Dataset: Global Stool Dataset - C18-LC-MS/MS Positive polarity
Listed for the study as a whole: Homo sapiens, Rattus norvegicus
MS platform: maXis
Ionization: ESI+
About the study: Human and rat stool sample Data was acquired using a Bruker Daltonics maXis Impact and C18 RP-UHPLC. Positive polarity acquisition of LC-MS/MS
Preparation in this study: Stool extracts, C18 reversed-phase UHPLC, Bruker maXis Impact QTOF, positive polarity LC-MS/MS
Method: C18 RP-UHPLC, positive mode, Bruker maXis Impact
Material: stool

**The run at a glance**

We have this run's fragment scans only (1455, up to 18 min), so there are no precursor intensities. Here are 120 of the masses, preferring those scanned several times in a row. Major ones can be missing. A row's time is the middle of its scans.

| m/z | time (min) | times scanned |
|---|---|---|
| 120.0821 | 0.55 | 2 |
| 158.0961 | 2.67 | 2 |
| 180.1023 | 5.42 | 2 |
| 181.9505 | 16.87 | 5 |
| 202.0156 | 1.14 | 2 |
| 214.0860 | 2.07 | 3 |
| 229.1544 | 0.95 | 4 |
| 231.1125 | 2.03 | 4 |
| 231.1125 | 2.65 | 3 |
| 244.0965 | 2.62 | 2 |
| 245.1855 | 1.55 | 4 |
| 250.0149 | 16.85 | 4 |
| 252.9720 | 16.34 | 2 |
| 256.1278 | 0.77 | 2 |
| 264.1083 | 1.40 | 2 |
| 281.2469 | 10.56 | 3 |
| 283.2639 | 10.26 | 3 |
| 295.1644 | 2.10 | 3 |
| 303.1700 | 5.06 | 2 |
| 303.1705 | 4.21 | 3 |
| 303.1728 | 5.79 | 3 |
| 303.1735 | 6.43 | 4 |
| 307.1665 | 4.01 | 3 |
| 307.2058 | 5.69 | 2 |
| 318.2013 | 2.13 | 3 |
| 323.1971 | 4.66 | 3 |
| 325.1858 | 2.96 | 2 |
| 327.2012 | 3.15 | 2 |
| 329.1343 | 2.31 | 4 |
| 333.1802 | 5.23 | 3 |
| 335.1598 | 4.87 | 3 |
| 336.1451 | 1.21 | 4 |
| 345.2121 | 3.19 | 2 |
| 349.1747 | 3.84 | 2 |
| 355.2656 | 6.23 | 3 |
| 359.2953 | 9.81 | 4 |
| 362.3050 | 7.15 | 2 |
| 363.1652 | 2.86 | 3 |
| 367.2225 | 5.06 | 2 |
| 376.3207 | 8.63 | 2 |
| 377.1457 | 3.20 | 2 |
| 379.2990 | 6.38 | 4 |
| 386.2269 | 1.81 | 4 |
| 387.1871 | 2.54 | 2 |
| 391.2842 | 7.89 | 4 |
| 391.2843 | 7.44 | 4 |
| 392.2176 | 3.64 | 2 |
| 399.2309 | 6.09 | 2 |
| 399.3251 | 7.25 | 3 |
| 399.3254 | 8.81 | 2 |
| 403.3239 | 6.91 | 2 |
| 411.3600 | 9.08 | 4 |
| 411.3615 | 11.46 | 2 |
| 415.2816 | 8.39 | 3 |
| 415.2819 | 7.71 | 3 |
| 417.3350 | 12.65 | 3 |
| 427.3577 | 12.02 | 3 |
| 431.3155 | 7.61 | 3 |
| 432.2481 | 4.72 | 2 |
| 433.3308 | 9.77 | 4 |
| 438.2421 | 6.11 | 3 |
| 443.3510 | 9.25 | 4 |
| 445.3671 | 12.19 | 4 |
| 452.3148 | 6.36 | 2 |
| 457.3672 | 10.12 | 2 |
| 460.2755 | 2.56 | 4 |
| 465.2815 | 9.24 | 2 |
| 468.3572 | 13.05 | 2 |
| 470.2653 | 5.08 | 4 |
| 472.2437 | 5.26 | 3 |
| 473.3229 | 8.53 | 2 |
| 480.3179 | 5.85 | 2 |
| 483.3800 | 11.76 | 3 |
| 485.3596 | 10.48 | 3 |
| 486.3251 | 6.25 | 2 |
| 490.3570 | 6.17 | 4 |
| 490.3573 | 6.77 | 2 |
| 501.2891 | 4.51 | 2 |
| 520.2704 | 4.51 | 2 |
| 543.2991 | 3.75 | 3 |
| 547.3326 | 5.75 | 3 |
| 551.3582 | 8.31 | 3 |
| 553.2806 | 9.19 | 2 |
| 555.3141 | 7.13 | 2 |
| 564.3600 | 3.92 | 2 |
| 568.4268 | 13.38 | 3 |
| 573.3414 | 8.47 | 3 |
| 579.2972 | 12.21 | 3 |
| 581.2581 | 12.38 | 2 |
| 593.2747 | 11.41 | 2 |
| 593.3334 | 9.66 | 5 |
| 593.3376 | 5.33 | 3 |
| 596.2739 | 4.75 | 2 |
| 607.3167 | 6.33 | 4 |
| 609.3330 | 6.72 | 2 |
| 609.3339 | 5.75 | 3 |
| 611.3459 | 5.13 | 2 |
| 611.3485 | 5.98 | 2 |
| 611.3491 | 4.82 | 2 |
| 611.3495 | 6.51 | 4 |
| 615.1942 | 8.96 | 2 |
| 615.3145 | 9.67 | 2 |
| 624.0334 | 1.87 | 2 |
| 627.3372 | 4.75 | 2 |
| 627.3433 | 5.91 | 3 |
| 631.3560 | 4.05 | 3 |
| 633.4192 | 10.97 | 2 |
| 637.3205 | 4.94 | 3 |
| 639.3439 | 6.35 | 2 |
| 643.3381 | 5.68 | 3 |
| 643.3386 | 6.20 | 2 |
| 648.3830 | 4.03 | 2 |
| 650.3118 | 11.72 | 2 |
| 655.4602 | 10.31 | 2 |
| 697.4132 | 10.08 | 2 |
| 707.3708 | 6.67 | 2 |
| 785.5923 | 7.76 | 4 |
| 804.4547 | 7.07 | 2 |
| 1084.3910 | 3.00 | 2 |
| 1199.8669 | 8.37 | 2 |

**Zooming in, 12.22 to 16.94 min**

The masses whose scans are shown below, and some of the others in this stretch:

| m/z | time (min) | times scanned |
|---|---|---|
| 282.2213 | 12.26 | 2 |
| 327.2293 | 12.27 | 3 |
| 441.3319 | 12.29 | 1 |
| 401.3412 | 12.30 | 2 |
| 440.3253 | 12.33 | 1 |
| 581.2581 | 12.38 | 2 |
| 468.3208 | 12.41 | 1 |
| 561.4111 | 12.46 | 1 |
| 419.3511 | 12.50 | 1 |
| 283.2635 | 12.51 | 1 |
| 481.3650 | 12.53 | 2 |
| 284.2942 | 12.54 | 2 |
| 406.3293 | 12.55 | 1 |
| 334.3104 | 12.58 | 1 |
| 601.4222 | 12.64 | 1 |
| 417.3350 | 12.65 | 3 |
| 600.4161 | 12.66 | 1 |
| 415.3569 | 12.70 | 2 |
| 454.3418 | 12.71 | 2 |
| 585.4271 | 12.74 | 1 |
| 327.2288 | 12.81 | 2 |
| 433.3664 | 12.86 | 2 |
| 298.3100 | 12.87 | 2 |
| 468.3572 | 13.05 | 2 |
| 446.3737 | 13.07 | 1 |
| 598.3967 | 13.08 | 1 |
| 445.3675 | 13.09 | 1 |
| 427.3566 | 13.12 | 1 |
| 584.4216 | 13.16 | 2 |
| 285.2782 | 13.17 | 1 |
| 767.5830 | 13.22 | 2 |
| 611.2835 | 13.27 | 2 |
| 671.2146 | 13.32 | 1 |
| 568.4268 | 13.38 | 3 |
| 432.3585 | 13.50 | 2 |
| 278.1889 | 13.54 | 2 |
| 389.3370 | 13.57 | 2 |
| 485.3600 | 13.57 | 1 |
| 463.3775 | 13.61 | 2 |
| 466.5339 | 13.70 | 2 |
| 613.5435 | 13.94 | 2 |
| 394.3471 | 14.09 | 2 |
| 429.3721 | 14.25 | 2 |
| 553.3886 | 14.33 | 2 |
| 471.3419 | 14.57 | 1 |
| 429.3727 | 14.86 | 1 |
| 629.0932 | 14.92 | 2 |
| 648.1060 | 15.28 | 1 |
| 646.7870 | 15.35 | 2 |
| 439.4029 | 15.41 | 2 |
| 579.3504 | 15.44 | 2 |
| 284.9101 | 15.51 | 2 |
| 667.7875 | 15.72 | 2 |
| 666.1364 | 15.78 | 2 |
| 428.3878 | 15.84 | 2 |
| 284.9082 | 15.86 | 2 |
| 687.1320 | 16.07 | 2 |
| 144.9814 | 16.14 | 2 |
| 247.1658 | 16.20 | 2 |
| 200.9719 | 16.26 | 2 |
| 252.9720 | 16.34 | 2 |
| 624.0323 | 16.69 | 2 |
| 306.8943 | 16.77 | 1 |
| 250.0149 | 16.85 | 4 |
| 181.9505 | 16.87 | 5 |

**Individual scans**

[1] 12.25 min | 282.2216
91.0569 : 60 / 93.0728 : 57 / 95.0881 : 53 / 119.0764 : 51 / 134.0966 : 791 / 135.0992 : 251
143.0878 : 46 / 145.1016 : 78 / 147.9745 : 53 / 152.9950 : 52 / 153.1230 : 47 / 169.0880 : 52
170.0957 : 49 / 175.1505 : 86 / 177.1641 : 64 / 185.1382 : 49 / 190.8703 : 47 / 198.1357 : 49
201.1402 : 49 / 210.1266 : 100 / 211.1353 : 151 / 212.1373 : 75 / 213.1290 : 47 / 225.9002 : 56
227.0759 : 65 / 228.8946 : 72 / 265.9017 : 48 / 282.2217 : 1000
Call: Likely formula C20H27N ([M+H]+, ion C20H28N+). Estimated probability 0.79.
Peaks:
- 134.0966: C9H12N+
- 145.1016: C11H13+
- 170.0957: C12H12N+
- 177.1641: C13H21+
- 210.1266: C15H16N+ (C5H12 lost)
- 211.1353: C15H17N+•
- 282.2217: C20H28N+ precursor

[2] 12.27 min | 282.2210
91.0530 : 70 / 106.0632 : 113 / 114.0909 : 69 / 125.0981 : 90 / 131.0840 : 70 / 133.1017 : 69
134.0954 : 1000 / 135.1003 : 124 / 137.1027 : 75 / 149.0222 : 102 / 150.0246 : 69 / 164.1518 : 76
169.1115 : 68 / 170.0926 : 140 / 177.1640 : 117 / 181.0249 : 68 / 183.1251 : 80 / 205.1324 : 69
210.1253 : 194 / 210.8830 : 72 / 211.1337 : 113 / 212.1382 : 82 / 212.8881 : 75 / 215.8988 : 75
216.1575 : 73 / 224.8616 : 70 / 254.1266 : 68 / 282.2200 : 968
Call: Likely formula C20H27N ([M+H]+, ion C20H28N+). Estimated probability 0.85.
Peaks:
- 133.1017: C10H13+
- 134.0954: C9H12N+
- 177.1640: C13H21+
- 282.2200: C20H28N+ precursor

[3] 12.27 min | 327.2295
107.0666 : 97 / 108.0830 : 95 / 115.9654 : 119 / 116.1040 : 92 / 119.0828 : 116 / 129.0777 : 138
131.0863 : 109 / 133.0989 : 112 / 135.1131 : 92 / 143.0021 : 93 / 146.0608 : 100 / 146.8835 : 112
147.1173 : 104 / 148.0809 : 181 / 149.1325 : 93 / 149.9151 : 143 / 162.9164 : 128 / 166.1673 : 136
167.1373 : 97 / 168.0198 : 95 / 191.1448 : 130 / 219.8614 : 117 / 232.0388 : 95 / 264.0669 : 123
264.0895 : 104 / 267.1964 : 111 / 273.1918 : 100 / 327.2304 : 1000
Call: Tentative composition C20H32NaO2+.

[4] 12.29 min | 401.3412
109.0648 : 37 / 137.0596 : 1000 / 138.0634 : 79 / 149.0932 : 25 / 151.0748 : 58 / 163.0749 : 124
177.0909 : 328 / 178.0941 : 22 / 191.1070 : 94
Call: Ion formula C27H45O2+; adduct and structure open. Estimated probability 0.99.
Peaks:
- 137.0596: C8H9O2+
- 151.0748: C9H11O2+
- 163.0749: C10H11O2+
- 177.0909: C11H13O2+
- 191.1070: C12H15O2+

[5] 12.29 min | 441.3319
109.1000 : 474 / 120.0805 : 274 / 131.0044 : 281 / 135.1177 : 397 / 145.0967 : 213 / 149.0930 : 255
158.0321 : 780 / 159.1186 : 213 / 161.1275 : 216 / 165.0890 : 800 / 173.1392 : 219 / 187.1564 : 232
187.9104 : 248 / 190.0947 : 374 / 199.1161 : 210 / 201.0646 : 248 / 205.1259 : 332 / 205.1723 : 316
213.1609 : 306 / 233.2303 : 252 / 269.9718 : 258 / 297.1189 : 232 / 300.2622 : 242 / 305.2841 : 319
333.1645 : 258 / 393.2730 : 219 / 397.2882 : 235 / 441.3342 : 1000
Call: Low-mass fragments fit 173.1392 C7H17N4O+, 145.0967 C6H13N2O2+, 120.0805 C8H10N+. Commonly read as 120.0805 (phenylalanine immonium), though other structures fit.

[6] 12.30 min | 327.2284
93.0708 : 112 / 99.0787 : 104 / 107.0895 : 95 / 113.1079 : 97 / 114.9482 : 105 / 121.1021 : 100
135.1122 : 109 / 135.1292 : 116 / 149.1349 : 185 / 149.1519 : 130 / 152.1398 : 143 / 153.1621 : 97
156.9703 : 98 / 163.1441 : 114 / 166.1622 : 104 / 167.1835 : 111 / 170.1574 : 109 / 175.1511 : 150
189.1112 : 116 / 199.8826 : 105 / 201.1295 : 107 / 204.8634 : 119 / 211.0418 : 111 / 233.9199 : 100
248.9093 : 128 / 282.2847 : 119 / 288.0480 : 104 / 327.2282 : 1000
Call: Tentative composition C20H32NaO2+. A better scan would help confirm this. Some main peaks are unassigned, so the spectrum may be mixed.

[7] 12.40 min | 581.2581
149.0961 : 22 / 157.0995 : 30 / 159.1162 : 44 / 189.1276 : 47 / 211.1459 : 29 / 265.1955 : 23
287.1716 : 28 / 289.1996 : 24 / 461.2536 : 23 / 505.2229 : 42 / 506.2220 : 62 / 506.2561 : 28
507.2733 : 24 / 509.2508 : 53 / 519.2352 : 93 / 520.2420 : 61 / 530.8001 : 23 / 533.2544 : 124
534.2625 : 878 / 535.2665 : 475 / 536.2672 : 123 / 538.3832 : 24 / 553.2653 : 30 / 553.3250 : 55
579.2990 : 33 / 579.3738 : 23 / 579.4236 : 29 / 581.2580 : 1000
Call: Precursor loses CH4S to 533.2544. Low-mass fragments fit 159.1162 C12H15+.

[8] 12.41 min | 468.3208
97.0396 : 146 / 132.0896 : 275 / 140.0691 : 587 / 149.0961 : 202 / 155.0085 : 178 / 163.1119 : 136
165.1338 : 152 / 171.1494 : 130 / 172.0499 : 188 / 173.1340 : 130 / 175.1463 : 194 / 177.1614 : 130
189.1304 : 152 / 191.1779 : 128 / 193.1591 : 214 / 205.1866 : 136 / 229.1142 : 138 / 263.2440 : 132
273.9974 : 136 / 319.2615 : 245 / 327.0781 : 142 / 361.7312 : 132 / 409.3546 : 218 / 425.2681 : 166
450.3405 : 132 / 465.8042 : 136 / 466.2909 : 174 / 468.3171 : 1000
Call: Low-mass fragments fit 171.1494 C9H19N2O+, 163.1119 C11H15O+, 149.0961 C10H13O+, 97.0396 C4H5N2O+.

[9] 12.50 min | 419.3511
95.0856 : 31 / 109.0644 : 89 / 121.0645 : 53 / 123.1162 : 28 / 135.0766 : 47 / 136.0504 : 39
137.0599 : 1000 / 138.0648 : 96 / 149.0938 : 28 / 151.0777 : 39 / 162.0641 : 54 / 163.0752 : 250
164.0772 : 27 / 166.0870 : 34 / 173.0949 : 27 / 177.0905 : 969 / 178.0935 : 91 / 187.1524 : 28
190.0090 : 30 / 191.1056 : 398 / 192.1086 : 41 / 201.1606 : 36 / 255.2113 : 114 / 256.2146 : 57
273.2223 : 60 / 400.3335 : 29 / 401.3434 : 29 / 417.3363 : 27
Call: Likely formula C27H46O3 ([M+H]+, ion C27H47O3+). Estimated probability 0.94.
Peaks:
- 109.0644: C7H9O+
- 121.0645: C8H9O+
- 137.0599: C8H9O2+
- 163.0752: C10H11O2+
- 177.0905: C11H13O2+
- 191.1056: C12H15O2+
Chance of each structure for C27H46O3 [M+H]+:
- 49% Cc1cc(O)cc2c1OC(C)(CCCC(C)CCCC(C)CCCC(C)CO)CC2
- 51% something else

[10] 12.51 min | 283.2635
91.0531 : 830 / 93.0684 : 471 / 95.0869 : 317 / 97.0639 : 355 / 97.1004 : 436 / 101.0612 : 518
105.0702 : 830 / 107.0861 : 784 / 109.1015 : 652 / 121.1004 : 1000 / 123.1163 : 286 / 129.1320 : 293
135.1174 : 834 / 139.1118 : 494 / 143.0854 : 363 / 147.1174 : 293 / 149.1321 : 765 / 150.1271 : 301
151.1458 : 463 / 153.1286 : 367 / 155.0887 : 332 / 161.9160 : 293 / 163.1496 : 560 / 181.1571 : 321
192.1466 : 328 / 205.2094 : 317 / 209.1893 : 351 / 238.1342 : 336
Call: Tentative composition C18H35O2+.

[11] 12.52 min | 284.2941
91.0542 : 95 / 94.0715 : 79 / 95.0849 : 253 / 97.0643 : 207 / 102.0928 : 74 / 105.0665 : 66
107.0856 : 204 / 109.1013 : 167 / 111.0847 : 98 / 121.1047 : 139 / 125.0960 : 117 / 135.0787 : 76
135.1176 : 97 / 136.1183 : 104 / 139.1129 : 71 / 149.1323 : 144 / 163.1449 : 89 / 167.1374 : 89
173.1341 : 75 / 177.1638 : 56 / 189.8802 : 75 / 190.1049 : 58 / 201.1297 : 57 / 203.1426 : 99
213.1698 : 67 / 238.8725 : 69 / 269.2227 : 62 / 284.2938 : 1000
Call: Tentative composition C18H38NO+.

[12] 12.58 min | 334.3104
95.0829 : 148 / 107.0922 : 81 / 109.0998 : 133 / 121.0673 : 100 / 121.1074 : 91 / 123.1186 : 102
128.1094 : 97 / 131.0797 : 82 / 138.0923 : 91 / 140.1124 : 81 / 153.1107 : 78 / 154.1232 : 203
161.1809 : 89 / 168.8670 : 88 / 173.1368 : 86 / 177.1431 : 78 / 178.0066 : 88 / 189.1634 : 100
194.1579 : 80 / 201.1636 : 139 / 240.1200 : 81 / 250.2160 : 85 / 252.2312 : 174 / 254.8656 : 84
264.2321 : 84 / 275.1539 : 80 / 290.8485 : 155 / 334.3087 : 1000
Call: Tentative composition C22H40NO+.

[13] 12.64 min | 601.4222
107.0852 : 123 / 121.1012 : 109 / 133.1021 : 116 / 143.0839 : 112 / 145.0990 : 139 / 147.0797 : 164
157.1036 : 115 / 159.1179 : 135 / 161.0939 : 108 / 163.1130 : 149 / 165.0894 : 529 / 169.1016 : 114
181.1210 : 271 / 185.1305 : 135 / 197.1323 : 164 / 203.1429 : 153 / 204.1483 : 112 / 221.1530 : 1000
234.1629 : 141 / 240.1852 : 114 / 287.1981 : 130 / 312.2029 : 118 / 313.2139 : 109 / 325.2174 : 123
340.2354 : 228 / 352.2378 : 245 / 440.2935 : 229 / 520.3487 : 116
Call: Tentative composition C40H57O4+. A better scan would help confirm this.

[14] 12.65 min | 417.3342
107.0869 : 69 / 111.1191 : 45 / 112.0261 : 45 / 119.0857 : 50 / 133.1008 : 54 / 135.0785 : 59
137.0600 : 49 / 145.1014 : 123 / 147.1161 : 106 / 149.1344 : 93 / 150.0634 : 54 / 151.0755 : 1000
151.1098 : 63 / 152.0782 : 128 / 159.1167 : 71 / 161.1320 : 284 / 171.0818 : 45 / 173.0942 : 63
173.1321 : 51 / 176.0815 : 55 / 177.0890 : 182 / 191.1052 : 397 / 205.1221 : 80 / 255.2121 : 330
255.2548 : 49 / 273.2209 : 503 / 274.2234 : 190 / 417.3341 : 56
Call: Ion formula C27H45O3+; adduct and structure open. A better scan would help confirm this. Estimated probability 0.96.
Peaks:
- 119.0857: C9H11+
- 133.1008: C10H13+
- 137.0600: C8H9O2+
- 145.1014: C11H13+
- 147.1161: C11H15+
- 151.0755: C9H11O2+
- 159.1167: C12H15+
- 161.1320: C12H17+
- 173.1321: C13H17+
- 205.1221: C13H17O2+
- 273.2209: C19H29O+
- 417.3341: C27H45O3+ precursor
Chance of each structure for C27H44O3 [M+H]+:
- 24% Tigogenin, CC1CCC2(OC1)OC1CC3C4CCC5CC(O)CCC5(C)C4CCC3(C)C1C2C
- 16% CC1=C(CCC(C)CO)OC2CC3C4CCC5CC(O)CCC5(C)C4CCC3(C)C12
- 6% CC1CCC2(OC1)OC1CC3C4CCC5CCC(O)CC5(C)C4CCC3(C)C1C2C
- 6% CC1CCC2(OC1)OC1CC3C4CCC5CCCCC5(C)C4CC(O)C3(C)C1C2C
- 4% CC1COC2(CC3C(CC4C5CCC6CC(O)CCC6(C)C5CCC34C)O2)C(C)C1
- 44% something else

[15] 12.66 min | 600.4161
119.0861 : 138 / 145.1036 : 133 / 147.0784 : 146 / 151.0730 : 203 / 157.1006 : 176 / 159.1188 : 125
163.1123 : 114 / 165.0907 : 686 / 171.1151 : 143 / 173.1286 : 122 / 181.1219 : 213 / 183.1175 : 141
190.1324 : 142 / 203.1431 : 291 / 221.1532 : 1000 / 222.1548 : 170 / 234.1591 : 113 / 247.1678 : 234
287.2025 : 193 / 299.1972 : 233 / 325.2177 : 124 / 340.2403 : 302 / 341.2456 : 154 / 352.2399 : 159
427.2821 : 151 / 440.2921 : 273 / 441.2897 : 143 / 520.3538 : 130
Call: Low-mass fragments fit 173.1286 C8H17N2O2+, 157.1006 C12H13+.

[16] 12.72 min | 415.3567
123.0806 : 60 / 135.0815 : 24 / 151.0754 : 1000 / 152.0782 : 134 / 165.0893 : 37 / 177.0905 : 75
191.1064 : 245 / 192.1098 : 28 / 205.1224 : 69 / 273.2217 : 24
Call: Likely formula C28H46O2 ([M+H]+, ion C28H47O2+). Estimated probability 0.70. Likely class: Prenol lipids.
Peaks:
- 123.0806: C8H11O+
- 151.0754: C9H11O2+
- 177.0905: C11H13O2+
- 191.1064: C12H15O2+
- 205.1224: C13H17O2+
Chance of each structure for C28H46O2 [M+H]+:
- 28% CC(C)=CCCC(C)CCCC(C)CCCC1(C)CCc2cc(O)c(C)c(C)c2O1
- 13% CC(C)=CCCC(C)CCCC(C)CCCC1(C)CCc2c(C)c(O)cc(C)c2O1
- 59% something else

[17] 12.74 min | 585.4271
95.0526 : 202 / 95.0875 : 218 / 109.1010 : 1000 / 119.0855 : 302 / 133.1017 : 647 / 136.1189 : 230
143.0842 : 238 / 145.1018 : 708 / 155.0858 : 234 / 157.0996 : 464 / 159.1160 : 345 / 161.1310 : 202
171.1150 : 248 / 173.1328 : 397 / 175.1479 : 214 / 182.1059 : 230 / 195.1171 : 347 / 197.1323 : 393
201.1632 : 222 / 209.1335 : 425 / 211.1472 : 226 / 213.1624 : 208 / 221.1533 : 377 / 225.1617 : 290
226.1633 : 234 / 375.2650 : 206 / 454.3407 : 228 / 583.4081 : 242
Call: Tentative composition C40H57O3+. A better scan would help confirm this.

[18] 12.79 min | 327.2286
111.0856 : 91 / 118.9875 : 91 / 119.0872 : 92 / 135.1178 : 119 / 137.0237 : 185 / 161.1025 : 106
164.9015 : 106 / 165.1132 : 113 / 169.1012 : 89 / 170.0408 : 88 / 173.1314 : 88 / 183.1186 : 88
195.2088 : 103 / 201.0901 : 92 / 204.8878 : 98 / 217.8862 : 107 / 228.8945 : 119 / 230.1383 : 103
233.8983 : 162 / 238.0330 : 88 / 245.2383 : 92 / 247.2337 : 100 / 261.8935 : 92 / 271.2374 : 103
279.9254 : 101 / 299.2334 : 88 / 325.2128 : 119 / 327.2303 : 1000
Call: Tentative composition C20H32NaO2+. A better scan would help confirm this.

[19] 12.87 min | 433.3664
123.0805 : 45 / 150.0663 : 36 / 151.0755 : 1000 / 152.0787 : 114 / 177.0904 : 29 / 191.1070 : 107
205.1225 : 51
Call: Likely formula C28H48O3 ([M+H]+, ion C28H49O3+). Estimated probability 0.96.
Peaks:
- 123.0805: C8H11O+
- 151.0755: C9H11O2+
- 191.1070: C12H15O2+
- 205.1225: C13H17O2+

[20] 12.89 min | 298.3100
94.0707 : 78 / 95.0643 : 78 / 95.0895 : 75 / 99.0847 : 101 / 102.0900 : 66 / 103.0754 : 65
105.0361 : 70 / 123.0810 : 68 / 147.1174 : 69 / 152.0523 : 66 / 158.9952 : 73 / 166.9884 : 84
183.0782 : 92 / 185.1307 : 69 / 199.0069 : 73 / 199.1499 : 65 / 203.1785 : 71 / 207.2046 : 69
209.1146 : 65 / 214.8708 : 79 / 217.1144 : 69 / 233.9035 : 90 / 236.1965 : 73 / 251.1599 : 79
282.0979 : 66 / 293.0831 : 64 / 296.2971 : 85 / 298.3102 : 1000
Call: Tentative composition C19H40NO+.

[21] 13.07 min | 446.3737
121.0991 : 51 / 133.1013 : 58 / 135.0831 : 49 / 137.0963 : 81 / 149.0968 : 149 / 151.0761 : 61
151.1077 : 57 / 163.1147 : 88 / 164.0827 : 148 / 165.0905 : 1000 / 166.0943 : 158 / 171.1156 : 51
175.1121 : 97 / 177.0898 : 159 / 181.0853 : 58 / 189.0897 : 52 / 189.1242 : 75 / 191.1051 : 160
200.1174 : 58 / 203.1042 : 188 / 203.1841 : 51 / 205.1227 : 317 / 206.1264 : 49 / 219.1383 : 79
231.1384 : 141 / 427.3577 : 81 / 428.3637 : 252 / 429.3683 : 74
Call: Low-mass fragments fit 151.1077 C5H15N2O3+, 137.0963 C9H13O+, 133.1013 C10H13+.

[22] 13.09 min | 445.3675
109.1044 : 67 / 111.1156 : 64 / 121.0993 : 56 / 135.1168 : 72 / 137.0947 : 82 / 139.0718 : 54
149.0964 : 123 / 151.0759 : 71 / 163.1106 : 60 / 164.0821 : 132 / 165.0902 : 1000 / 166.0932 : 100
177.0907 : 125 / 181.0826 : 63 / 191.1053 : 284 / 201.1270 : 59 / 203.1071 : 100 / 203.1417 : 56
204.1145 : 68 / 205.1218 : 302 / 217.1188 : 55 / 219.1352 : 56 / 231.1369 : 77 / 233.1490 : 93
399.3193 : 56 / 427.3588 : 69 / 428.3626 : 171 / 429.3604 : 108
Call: Tentative composition C29H49O3+. Estimated probability 0.72. Likely class: Prenol lipids.
Peaks:
- 135.1168: C10H15+
- 149.0964: C10H13O+
- 151.0759: C9H11O2+
- 163.1106: C11H15O+
- 164.0821: C10H12O2+•
- 165.0902: C10H13O2+
- 177.0907: C11H13O2+
- 191.1053: C12H15O2+
- 201.1270: C14H17O+
- 203.1071: C13H15O2+
- 203.1417: C14H19O+
- 205.1218: C13H17O2+
- 231.1369: C15H19O2+
- 428.3626: C29H48O2+•
Chance of each structure for C29H48O3 [M+H]+:
- 7% Cc1c(C)c2c(c(C)c1O)CC(=O)C(C)(CCCC(C)CCCC(C)CCCC(C)C)O2
- 6% Cc1c(C)c2c(c(C)c1O)CCC(C)(CCCC(C)CCCC(C)CCCC1(C)CO1)O2 (in silico)
- 5% Cc1c(C)c2c(c(C)c1O)CCC(C)(CCCC(C)CCCC(C)CCCC(C)C=O)O2 (in silico)
- 82% something else

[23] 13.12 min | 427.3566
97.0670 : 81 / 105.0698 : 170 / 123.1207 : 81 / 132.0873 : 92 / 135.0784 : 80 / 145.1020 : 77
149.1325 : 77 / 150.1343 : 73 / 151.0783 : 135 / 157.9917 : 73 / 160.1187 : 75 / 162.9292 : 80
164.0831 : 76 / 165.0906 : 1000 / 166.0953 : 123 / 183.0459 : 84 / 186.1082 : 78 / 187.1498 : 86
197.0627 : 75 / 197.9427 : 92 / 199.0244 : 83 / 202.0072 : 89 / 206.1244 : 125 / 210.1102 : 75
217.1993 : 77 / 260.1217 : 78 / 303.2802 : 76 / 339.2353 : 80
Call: Tentative composition C29H47O2+. Estimated probability 0.77.
Peaks:
- 105.0698: C8H9+
- 149.1325: C11H17+
- 165.0906: C10H13O2+

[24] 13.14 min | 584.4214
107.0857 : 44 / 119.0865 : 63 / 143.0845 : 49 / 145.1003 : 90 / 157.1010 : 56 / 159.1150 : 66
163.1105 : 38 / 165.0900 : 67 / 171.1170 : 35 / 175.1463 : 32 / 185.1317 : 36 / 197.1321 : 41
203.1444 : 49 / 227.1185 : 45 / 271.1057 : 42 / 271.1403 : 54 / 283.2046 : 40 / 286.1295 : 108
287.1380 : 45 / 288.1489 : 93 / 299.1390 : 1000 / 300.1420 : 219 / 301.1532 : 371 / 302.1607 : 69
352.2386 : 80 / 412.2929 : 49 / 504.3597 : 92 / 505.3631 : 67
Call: Low-mass fragments fit 157.1010 C12H13+, 145.1003 C11H13+.

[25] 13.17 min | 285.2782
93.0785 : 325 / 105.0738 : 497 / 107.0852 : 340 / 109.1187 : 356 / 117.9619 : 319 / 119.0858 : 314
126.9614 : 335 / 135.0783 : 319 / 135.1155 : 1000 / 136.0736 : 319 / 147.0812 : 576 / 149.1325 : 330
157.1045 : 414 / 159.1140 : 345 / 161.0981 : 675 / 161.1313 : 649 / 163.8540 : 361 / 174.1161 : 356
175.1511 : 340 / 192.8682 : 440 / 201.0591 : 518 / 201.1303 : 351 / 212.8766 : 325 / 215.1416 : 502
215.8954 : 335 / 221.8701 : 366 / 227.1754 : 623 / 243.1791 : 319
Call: Tentative composition C18H37O2+. A better scan would help confirm this. Some main peaks are unassigned, so the spectrum may be mixed.

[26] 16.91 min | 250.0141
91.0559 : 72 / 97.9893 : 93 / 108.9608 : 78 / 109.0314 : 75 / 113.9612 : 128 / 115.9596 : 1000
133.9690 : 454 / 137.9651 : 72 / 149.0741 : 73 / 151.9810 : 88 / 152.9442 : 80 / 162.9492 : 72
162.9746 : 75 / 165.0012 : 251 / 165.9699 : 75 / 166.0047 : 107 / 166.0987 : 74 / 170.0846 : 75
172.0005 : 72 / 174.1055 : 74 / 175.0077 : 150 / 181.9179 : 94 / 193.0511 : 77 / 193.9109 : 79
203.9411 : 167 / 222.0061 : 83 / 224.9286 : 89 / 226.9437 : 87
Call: Likely inorganic or metal-containing ion. Estimated probability 0.65.

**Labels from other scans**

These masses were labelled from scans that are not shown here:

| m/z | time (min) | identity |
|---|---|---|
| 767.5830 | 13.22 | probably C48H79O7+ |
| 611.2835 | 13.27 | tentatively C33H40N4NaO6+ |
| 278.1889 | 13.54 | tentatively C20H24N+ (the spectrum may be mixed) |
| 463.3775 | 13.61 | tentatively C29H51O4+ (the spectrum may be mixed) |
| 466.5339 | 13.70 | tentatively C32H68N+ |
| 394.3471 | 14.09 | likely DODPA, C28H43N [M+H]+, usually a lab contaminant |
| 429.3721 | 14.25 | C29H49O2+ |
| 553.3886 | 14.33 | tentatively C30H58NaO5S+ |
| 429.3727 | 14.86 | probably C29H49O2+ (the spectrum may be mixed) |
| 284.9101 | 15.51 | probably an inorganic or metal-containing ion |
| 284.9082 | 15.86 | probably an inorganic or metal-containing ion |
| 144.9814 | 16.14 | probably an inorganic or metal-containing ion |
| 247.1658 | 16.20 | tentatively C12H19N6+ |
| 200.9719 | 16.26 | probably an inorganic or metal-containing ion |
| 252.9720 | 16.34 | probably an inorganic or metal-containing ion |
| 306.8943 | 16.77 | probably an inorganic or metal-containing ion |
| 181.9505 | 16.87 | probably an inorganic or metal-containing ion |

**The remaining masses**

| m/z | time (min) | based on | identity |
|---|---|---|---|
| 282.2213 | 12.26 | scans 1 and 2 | probably C20H27N [M+H]+ |
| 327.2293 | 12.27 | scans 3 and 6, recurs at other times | tentatively C20H32NaO2+ (perhaps background, or a peak's tail) |
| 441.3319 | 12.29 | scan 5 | unlabelled |
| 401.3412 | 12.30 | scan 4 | C27H45O2+ |
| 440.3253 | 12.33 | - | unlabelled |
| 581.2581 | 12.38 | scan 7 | unlabelled |
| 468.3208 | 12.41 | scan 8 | unlabelled |
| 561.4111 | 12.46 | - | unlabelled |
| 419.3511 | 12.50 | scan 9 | probably C27H46O3 [M+H]+ |
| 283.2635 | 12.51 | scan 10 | tentatively C18H35O2+ |
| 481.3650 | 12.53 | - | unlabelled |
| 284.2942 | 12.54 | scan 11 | tentatively C18H38NO+ |
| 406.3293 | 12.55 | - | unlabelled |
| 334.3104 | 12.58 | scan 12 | tentatively C22H40NO+ |
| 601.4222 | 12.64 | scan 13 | tentatively C40H57O4+ |
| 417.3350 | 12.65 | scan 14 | probably C27H45O3+ |
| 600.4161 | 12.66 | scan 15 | unlabelled |
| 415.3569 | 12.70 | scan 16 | probably C28H46O2 [M+H]+ |
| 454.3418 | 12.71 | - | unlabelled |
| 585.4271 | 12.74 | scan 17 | tentatively C40H57O3+ |
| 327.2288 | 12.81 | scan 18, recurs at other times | tentatively C20H32NaO2+ (perhaps background, or a peak's tail) |
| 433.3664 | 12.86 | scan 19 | probably C28H48O3 [M+H]+ |
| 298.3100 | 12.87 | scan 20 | tentatively C19H40NO+ |
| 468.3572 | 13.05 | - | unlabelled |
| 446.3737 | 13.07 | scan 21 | unlabelled |
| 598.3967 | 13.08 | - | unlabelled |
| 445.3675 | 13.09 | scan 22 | tentatively C29H49O3+ |
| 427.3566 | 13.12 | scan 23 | tentatively C29H47O2+ |
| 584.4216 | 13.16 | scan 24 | unlabelled |
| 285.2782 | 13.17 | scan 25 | tentatively C18H37O2+ (the spectrum may be mixed) |
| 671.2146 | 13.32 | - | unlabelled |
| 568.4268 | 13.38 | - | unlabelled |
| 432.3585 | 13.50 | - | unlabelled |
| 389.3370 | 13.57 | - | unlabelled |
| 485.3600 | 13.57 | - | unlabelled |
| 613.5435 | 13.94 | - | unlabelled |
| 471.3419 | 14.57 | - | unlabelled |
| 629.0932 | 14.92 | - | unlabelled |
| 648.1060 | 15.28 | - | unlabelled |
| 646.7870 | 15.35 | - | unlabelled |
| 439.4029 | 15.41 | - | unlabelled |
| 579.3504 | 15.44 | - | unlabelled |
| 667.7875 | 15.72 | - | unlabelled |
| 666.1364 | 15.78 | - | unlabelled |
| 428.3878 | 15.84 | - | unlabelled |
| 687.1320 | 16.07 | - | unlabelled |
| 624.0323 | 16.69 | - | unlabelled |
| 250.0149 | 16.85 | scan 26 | probably an inorganic or metal-containing ion |